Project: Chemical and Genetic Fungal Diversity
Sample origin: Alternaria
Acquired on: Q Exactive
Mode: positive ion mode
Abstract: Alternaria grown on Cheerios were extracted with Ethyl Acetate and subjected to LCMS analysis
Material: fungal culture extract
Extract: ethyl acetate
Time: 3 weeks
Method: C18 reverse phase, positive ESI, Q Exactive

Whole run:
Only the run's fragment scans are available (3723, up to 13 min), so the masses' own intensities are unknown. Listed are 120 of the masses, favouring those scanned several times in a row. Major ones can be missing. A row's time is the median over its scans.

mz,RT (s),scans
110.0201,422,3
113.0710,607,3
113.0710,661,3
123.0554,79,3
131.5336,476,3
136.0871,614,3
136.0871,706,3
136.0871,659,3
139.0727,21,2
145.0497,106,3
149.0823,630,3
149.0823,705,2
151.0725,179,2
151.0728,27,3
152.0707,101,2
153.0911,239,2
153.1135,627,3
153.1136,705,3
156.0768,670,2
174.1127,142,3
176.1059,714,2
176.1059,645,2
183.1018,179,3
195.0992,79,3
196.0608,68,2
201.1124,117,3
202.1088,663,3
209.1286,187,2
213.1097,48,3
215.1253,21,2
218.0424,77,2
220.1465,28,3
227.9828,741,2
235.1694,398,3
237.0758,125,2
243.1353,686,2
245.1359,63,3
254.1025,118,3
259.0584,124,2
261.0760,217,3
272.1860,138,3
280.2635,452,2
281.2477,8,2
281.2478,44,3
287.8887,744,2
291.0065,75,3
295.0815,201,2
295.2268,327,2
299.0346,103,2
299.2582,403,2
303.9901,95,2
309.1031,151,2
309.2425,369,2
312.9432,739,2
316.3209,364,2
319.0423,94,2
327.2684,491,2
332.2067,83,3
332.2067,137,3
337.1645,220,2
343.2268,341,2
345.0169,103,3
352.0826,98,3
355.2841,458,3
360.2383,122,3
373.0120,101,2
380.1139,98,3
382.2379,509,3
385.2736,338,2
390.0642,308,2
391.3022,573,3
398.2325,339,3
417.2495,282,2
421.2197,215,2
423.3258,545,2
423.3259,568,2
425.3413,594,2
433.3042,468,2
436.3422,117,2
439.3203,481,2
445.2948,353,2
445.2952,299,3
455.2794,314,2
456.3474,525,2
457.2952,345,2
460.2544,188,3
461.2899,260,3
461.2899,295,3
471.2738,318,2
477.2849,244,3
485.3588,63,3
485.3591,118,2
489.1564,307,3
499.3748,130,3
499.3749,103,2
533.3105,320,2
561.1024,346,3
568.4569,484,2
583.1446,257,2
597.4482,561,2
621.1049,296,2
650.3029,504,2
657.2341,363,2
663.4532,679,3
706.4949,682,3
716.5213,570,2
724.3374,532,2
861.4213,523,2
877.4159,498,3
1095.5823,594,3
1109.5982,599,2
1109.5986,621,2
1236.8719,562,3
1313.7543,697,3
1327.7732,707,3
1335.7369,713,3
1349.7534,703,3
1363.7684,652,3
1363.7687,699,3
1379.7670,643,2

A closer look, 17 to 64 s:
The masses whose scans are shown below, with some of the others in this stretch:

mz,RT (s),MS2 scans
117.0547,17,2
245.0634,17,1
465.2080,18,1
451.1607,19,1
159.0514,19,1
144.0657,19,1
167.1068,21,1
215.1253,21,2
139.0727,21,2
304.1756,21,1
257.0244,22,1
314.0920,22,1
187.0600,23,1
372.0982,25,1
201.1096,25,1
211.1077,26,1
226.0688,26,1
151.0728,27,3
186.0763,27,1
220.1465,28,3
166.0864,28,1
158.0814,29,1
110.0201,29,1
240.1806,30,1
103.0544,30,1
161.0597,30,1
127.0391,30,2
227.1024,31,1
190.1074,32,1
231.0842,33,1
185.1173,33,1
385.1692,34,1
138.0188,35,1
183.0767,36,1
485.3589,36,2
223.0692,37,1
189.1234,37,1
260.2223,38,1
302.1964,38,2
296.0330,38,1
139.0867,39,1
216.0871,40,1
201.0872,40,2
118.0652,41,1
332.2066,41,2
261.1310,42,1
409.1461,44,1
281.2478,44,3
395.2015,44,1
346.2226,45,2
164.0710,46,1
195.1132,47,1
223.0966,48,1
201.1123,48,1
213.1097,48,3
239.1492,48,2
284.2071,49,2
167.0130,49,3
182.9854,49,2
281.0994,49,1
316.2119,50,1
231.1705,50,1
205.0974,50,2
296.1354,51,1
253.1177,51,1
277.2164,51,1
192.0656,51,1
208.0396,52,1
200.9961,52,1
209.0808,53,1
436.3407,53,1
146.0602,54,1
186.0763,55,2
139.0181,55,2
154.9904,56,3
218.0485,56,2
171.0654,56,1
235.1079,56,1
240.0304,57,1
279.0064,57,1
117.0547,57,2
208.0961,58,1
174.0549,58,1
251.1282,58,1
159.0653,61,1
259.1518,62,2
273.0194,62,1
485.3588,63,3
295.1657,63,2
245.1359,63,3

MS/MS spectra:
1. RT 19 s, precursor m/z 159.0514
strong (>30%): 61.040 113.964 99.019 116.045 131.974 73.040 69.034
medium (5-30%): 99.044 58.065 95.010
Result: Likely formula C4H6N4O3 ([M+H]+, ion C4H7N4O3+). (p = 0.98).
Possible structures for C4H6N4O3 [M+H]+ (probability): Allantoin, NC(=O)NC1N=C(O)N=C1O, p=46%; 6-amino-5-nitroso-1,3-diazinane-2,4-dione, NC1NC(=O)NC(=O)C1N=O, p=6%; (5-hydroxy-2-oxo-1H-imidazol-3-yl)urea, NC(=O)Nn1cc(O)[nH]c1=O, p=4%; not listed, p=44%
Fragment ions: 73.040 C2H5N2O+ (C2H2N2O2 lost); 99.019 C3H3N2O2+ (CH4N2O lost); 116.045 C3H6N3O2+ (HNCO lost)

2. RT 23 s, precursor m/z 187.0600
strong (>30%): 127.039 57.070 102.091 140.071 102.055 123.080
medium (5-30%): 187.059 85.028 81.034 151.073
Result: Tentative composition C8H11O5+. (p = 0.58).
Fragment ions: 57.070 C4H9+; 81.034 C5H5O+; 85.028 C4H5O2+; 127.039 C6H7O3+ (C2H4O2 lost); 187.059 precursor

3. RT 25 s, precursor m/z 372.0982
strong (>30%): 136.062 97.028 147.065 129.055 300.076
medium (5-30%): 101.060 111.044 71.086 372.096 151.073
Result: Likely formula C13H17N5O6S ([M+H]+, ion C13H18N5O6S+). (p = 0.96).
Possible structures for C13H17N5O6S [M+H]+ (probability): Nc1ncnc2c1ncn2C1OC(CS(=O)CCC(=O)O)C(O)C1O (in silico), p=12%; not listed, p=88%
Fragment ions: 71.086 C5H11+; 97.028 C5H5O2+; 101.060 C5H9O2+; 111.044 C6H7O2+; 129.055 C6H9O3+; 136.062 C5H6N5+; 147.065 C6H11O4+; 300.076 C10H14N5O4S+ (C3H4O2 lost); 372.096 precursor

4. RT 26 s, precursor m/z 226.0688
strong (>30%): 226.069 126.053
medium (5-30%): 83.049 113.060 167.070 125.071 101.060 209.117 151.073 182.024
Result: The ion is C8H13NNaO5+. Another ion of the same compound would help confirm this. (p = 0.97).
Fragment ions: 83.049 C5H7O+; 101.060 C5H9O2+; 113.060 C6H9O2+; 126.053 C4H9NNaO2+; 151.073 C7H12NaO2+ (CHNO3 lost); 226.069 precursor

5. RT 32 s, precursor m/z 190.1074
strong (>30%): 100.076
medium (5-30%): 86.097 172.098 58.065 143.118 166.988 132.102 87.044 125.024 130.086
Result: The ion is C8H16NO4+. (p = 0.99).
Fragment ions: 58.065 C3H8N+; 86.097 C5H12N+; 87.044 C4H7O2+; 100.076 C5H10NO+ (C3H6O3 lost); 130.086 C6H12NO2+ (C2H4O2 lost); 132.102 C6H14NO2+ (C2H2O2 lost)

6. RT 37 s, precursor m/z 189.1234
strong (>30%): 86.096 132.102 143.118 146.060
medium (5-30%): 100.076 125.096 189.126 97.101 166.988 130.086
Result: Formula C8H16N2O3, ion [M+H]+. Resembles Gly-Leu (CC(C)CC(NC(=O)CN)C(=O)O) but not peak for peak; possibly an isomer. The spectrum does not separate it from Gly-Ile (CCC(C)C(N=C(O)CN)C(=O)O).
Fragment ions: 86.096 C5H12N+; 132.102 C6H14NO2+ (C2H3NO lost); 143.118 C7H15N2O+ (CH2O2 lost); 189.126 precursor

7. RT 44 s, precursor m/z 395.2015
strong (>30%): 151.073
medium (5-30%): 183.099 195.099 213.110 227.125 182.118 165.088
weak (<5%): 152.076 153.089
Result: Tentative composition C16H31N2O9+. This scan alone may not settle the call.

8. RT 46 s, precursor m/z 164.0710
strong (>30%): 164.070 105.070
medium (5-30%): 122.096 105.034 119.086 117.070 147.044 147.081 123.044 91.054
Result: Tentative composition C9H10NO2+. (p = 0.78).
Fragment ions: 91.054 C7H7+ (C2H3NO2 lost); 105.034 C7H5O+ (C2H5NO lost); 105.070 C8H9+ (CHNO2 lost); 123.044 C7H7O2+ (C2H3N lost); 147.044 C9H7O2+ (NH3 lost); 164.070 precursor

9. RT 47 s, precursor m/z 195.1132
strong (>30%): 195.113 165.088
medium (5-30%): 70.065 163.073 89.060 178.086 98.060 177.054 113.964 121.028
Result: Likely formula C10H14N2O2 ([M+H]+, ion C10H15N2O2+).

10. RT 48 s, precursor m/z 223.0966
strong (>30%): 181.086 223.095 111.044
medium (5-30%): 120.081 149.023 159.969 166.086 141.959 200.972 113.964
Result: Mass differences fit C2H2O to 181.086. By mass alone: 120.081 C8H10N+, 111.044 C6H7O2+. Commonly read as 120.081 (phenylalanine immonium), though other structures fit.

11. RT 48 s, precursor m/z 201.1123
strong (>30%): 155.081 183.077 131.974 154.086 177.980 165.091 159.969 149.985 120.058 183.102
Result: Likely formula C10H16O4 ([M+H]+, ion C10H17O4+). Some main peaks are unassigned, so the spectrum may be mixed.

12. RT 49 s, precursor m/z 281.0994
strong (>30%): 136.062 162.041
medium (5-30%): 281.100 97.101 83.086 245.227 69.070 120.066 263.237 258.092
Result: Likely formula C10H12N6O4 ([M+H]+, ion C10H13N6O4+). (p = 0.97).
Possible structures for C10H12N6O4 [M+H]+ (probability): 3-hydroxy-2-(7H-purin-6-ylcarbamoylamino)butanoic acid, CC(O)C(NC(=O)Nc1ncnc2nc[nH]c12)C(=O)O, p=38%; 3-hydroxy-2-(7H-purin-2-ylcarbamoylamino)butanoic acid, CC(O)C(NC(=O)Nc1ncc2[nH]cnc2n1)C(=O)O, p=5%; CC(O)C(NC(=O)Nc1ncnc2[nH]ncc12)C(=O)O, p=3%; not listed, p=54%
Fragment ions: 69.070 C5H9+; 83.086 C6H11+; 120.066 C4H10NO3+; 136.062 C5H6N5+; 162.041 C6H4N5O+; 281.100 precursor

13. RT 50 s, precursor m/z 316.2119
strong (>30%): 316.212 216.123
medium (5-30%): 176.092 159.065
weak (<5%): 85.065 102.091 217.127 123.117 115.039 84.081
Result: [M+H]+ of C16H29NO5; best candidate, uncertain: COC(=O)CCC(=O)OCCN1C(C)(C)CC(O)CC1(C)C. (p = 0.66).
Possible structures for C16H29NO5 [M+H]+ (probability): COC(=O)CCC(=O)OCCN1C(C)(C)CC(O)CC1(C)C, p=66%; C=C(CC(=O)OC)OOCCN1C(C)(C)CC(O)CC1(C)C, p=6%; COC(=O)CCC(=O)OCCN1C(C)(C)CCC(O)C1(C)C, p=3%; not listed, p=25%
Fragment ions: 85.065 C5H9O+; 102.091 C5H12NO+; 115.039 C5H7O3+; 123.117 C9H15+; 159.065 C7H11O4+; 176.092 C7H14NO4+; 216.123 C10H18NO4+; 316.212 precursor

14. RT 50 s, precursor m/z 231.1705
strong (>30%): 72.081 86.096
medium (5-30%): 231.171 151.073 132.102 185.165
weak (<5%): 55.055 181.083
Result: Likely formula C11H22N2O3 ([M+H]+, ion C11H23N2O3+). (p = 1.00).
Possible structures for C11H22N2O3 [M+H]+ (probability): Valylleucine, CC(C)CC(NC(=O)C(N)C(C)C)C(=O)O, p=14%; ValylIsoleucine, CCC(C)C(NC(=O)C(N)C(C)C)C(=O)O, p=6%; not listed, p=80%
Fragment ions: 72.081 C4H10N+; 86.096 C5H12N+; 132.102 C6H14NO2+ (C5H9NO lost); 185.165 C10H21N2O+ (CH2O2 lost); 231.171 precursor

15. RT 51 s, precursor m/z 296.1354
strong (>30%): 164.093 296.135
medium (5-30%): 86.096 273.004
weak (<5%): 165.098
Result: Tentatively n6-ethyladenosine, CCNc1ncnc2c1ncn2C1OC(CO)C(O)C1O or a related isomer (C12H17N5O4, [M+H]+). (p = 0.53). Likely class: Purine nucleosides.
Fragment ions: 86.096 C5H12N+; 164.093 C7H10N5+; 296.135 precursor

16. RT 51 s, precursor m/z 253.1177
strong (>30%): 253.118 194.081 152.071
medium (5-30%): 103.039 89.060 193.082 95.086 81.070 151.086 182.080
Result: Likely formula C12H16N2O4 ([M+H]+, ion C12H17N2O4+). (p = 0.86).
Possible structures for C12H16N2O4 [M+H]+ (probability): CC(=O)NCc1c(COC(C)=O)cnc(C)c1O (in silico), p=9%; N-[[3-(acetamidomethoxy)phenoxy]methyl]acetamide, CC(=O)NCOc1cccc(OCNC(C)=O)c1, p=4%; COC(=O)C1(NC(C)=O)CC(C)C(C)=C(C#N)O1, p=3%; not listed, p=84%
Fragment ions: 81.070 C6H9+; 89.060 C4H9O2+; 95.086 C7H11+; 103.039 C4H7O3+; 151.086 C8H11N2O+; 152.071 C8H10NO2+; 182.080 C9H12NO3+ (C3H5NO lost); 194.081 C10H12NO3+ (C2H5NO lost); 253.118 precursor

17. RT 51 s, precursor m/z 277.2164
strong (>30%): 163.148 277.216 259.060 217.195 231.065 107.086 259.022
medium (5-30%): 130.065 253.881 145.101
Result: Mass differences fit C2H4O2 to 217.195. By mass alone: 163.148 C12H19+, 145.101 C11H13+, 107.086 C8H11+.

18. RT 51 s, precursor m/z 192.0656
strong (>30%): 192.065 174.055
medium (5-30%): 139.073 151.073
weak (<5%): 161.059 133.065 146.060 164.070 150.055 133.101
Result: Likely formula C10H9NO3 ([M+H]+, ion C10H10NO3+). (p = 0.71).
Fragment ions: 133.065 C9H9O+ (CHNO2 lost); 146.060 C9H8NO+ (CH2O2 lost); 150.055 C8H8NO2+ (C2H2O lost); 164.070 C9H10NO2+ (CO lost); 174.055 C10H8NO2+ (H2O lost); 192.065 precursor

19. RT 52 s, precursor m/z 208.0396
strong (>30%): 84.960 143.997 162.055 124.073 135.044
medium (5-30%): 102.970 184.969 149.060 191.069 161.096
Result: No annotation.

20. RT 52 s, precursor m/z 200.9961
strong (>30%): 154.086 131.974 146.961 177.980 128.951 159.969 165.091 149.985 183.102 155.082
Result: Reads as inorganic or metal-containing ion. (p = 0.80)

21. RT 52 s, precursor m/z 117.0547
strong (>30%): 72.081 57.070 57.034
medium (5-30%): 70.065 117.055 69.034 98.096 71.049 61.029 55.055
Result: Mass differences fit C2H4O2 to 57.034. By mass alone: 71.049 C4H7O+, 69.034 C4H5O+, 61.029 C2H5O2+, 57.070 C4H9+, 57.034 C3H5O+, 55.055 C4H7+.

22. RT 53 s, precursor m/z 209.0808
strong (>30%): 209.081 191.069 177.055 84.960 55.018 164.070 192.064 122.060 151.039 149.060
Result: The ion is C11H13O4+. (p = 0.99).
Fragment ions: 55.018 C3H3O+; 149.060 C9H9O2+ (C2H4O2 lost); 151.039 C8H7O3+ (C3H6O lost); 177.055 C10H9O3+ (CH4O lost); 209.081 precursor

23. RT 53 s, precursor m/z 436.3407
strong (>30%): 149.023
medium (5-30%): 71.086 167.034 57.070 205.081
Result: Likely formula C26H42O4 ([M+NH4]+, ion C26H46NO4+). (p = 0.91).
Possible structures for C26H42O4 [M+NH4]+ (probability): Dinonyl phthalate, CCCCCCCCCOC(=O)c1ccccc1C(=O)OCCCCCCCCC, p=11%; Octyl decyl phthalate, CCCCCCCCCCOC(=O)c1ccccc1C(=O)OCCCCCCCC, p=5%; 1-O-heptyl 2-O-undecyl benzene-1,2-dicarboxylate, CCCCCCCCCCCOC(=O)c1ccccc1C(=O)OCCCCCCC, p=4%; bis(2-ethylheptyl) benzene-1,2-dicarboxylate, CCCCCC(CC)COC(=O)c1ccccc1C(=O)OCC(CC)CCCCC, p=3%; not listed, p=77%
Fragment ions: 57.070 C4H9+; 71.086 C5H11+; 149.023 C8H5O3+; 167.034 C8H7O4+

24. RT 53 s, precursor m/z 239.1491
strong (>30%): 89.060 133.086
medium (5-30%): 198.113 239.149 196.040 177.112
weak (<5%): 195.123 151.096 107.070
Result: The ion is C10H23O6+. Possibly formed in the source. (p = 0.99).
Fragment ions: 89.060 C4H9O2+; 133.086 C6H13O3+; 177.112 C8H17O4+ (C2H6O2 lost); 239.149 precursor

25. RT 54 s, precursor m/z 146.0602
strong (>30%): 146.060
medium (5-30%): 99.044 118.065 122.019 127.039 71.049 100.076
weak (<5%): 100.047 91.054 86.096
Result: Tentative composition C9H8NO+. Possibly formed in the source.

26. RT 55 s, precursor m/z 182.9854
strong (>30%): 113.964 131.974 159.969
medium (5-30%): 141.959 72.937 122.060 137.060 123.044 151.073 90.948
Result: Probably not a sample metabolite as such: iron adduct ion, FeC5H7N2O2+. This scan alone may not settle the call. (p = 0.92)

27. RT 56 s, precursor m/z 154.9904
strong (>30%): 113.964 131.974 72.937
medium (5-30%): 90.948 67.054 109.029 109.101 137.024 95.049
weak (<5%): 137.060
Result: Reads as inorganic or metal-containing ion. (p = 0.80)

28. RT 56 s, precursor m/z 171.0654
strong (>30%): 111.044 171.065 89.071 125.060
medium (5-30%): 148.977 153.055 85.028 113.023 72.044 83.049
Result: Likely formula C8H10O4 ([M+H]+, ion C8H11O4+). (p = 0.82).
Fragment ions: 83.049 C5H7O+ (C3H4O3 lost); 85.028 C4H5O2+ (C4H6O2 lost); 111.044 C6H7O2+ (C2H4O2 lost); 113.023 C5H5O3+ (C3H6O lost); 125.060 C7H9O2+ (CH2O2 lost); 153.055 C8H9O3+ (H2O lost); 171.065 precursor

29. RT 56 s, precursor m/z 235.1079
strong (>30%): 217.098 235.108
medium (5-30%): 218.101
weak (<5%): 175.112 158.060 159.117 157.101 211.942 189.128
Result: Likely formula C12H14N2O3 ([M+H]+, ion C12H15N2O3+). This scan alone may not settle the call. (p = 0.71).
Possible structures for C12H14N2O3 [M+H]+ (probability): Bacilsubteramide A, CC(=O)NCCC1(O)C(=O)Nc2ccccc21, p=32%; not listed, p=68%
Fragment ions: 158.060 C10H8NO+ (C2H7NO2 lost); 217.098 C12H13N2O2+ (H2O lost); 235.108 precursor

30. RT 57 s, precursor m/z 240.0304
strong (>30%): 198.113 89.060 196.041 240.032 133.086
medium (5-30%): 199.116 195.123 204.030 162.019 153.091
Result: Tentative composition C8H11NNaO4S+. Another ion of the same compound would help confirm this.

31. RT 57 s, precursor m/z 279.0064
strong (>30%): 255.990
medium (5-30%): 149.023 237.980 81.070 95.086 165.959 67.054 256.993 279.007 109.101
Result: Tentative composition C11H10Cl2N2NaO+. Another ion of the same compound would help confirm this. Some main peaks are unassigned, so the spectrum may be mixed.

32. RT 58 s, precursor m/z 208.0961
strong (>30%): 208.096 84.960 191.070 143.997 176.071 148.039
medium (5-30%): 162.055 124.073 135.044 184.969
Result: Tentative composition C11H14NO3+. (p = 0.78).
Fragment ions: 135.044 C8H7O2+ (C3H7NO lost); 148.039 C8H6NO2+ (C3H8O lost); 162.055 C9H8NO2+ (C2H6O lost); 176.071 C10H10NO2+ (CH4O lost); 191.070 C11H11O3+ (NH3 lost); 208.096 precursor

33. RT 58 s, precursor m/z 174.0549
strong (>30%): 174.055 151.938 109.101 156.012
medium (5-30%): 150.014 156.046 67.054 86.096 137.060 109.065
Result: The ion is C10H8NO2+. This scan alone may not settle the call. Some main peaks are unassigned, so the spectrum may be mixed.

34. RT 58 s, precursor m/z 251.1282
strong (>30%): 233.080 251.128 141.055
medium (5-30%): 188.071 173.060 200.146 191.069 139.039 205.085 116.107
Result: Tentative composition C14H19O4+. (p = 0.89).
Possible structures for C14H18O4 [M+H]+ (probability): Vertinolide, CC=CC=CC(=O)CCC1(C)OC(=O)C(C)=C1O, p=20%; not listed, p=80%
Fragment ions: 139.039 C7H7O3+; 141.055 C7H9O3+; 173.060 C11H9O2+; 191.069 C11H11O3+ (C3H8O lost); 205.085 C12H13O3+ (C2H6O lost); 251.128 precursor

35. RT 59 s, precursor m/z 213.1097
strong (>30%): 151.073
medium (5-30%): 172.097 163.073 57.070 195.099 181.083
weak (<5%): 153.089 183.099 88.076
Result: Tentative composition C9H18NaO4+. Another ion of the same compound would help confirm this. (p = 0.74).
Fragment ions: 57.070 C4H9+; 151.073 C7H12NaO2+ (C2H6O2 lost); 153.089 C7H14NaO2+ (C2H4O2 lost); 181.083 C8H14NaO3+ (CH4O lost); 195.099 C9H16NaO3+ (H2O lost)

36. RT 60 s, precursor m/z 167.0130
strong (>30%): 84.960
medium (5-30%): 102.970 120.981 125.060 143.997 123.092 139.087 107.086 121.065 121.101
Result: Probably not a sample metabolite as such: calcium adduct ion, CaC5H7N2O2+. This scan alone may not settle the call. (p = 0.87)

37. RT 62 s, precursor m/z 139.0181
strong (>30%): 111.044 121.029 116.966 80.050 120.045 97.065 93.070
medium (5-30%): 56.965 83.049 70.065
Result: No annotation.

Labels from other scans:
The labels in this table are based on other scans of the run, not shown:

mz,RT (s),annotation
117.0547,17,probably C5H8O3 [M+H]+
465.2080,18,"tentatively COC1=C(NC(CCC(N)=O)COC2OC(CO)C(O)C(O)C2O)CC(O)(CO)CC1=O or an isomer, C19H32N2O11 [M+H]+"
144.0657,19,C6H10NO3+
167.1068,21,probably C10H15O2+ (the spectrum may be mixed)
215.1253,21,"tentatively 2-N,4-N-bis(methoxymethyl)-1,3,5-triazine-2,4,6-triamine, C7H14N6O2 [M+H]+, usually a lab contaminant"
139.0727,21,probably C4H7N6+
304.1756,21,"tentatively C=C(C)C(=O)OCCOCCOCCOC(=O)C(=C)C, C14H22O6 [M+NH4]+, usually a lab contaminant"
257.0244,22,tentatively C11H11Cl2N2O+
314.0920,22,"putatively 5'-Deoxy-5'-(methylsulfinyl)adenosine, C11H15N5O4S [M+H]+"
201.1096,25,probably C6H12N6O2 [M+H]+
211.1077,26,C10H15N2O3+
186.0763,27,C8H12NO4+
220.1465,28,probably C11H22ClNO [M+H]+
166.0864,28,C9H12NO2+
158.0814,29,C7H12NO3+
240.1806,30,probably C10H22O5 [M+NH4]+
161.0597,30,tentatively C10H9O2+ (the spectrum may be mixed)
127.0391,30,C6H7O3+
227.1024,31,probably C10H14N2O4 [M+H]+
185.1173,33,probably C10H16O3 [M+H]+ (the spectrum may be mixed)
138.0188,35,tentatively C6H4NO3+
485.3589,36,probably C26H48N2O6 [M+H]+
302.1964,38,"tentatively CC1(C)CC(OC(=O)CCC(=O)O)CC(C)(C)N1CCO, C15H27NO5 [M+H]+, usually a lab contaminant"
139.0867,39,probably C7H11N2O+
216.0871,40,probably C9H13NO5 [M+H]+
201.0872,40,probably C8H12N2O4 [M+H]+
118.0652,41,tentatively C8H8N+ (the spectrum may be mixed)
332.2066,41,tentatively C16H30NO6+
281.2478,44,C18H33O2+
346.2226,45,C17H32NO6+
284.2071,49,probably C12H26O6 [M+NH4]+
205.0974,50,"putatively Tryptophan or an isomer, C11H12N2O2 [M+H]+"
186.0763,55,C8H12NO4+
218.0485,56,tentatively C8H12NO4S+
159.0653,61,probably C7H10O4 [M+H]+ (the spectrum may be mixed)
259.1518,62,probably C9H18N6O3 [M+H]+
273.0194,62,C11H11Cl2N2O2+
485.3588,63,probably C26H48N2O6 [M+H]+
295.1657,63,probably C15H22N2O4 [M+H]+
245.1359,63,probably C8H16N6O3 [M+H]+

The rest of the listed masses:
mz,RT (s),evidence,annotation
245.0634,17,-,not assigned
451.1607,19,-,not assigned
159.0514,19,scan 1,probably C4H6N4O3 [M+H]+
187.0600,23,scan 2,tentatively C8H11O5+
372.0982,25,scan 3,probably C13H17N5O6S [M+H]+
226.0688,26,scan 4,probably C8H13NNaO5+
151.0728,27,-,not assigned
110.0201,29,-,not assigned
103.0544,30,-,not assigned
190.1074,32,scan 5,C8H16NO4+
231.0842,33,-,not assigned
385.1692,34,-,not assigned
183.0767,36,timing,probably [M+H-H2O]+ of the molecule that gives 201.0872 (C8H12N2O4)
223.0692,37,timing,probably [M+Na]+ of the molecule that gives 201.0872 (C8H12N2O4)
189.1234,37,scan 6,"tentatively Gly-Leu or an isomer, C8H16N2O3 [M+H]+"
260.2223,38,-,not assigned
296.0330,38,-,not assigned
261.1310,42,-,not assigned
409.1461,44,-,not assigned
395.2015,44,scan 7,tentatively C16H31N2O9+
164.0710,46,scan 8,tentatively C9H10NO2+
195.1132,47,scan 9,probably C10H14N2O2 [M+H]+
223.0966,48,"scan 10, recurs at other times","not assigned (perhaps background, or a peak's tail)"
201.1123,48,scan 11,probably C10H16O4 [M+H]+ (the spectrum may be mixed)
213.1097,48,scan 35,tentatively C9H18NaO4+
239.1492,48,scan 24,C10H23O6+
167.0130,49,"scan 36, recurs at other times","probably a calcium adduct ion (perhaps background, or a peak's tail)"
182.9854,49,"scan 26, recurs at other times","probably an iron adduct ion (perhaps background, or a peak's tail)"
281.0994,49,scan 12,probably C10H12N6O4 [M+H]+
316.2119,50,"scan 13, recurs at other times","tentatively COC(=O)CCC(=O)OCCN1C(C)(C)CC(O)CC1(C)C, C16H29NO5 [M+H]+, usually a lab contaminant (perhaps background, or a peak's tail)"
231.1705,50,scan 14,probably C11H22N2O3 [M+H]+
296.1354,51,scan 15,"tentatively n6-ethyladenosine or an isomer, C12H17N5O4 [M+H]+"
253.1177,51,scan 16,probably C12H16N2O4 [M+H]+
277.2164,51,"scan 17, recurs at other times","not assigned (perhaps background, or a peak's tail)"
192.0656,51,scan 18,probably C10H9NO3 [M+H]+
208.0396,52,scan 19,not assigned
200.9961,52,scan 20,probably an inorganic or metal-containing ion
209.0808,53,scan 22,C11H13O4+
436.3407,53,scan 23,probably C26H42O4 [M+NH4]+
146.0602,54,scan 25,tentatively C9H8NO+
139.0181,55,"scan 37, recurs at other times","not assigned (perhaps background, or a peak's tail)"
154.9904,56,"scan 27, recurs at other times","probably an inorganic or metal-containing ion (perhaps background, or a peak's tail)"
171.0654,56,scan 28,probably C8H10O4 [M+H]+
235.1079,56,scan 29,probably C12H14N2O3 [M+H]+
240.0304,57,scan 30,tentatively C8H11NNaO4S+
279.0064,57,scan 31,tentatively C11H10Cl2N2NaO+ (the spectrum may be mixed)
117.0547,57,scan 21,not assigned
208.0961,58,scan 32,tentatively C11H14NO3+
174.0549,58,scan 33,probably C10H8NO2+ (the spectrum may be mixed)
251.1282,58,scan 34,tentatively C14H19O4+

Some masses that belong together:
- At 40 s, 3 masses probably come from one molecule, C8H12N2O4: 201.0872 [M+H]+, 223.0692 [M+Na]+ and 183.0767 [M+H-H2O]+.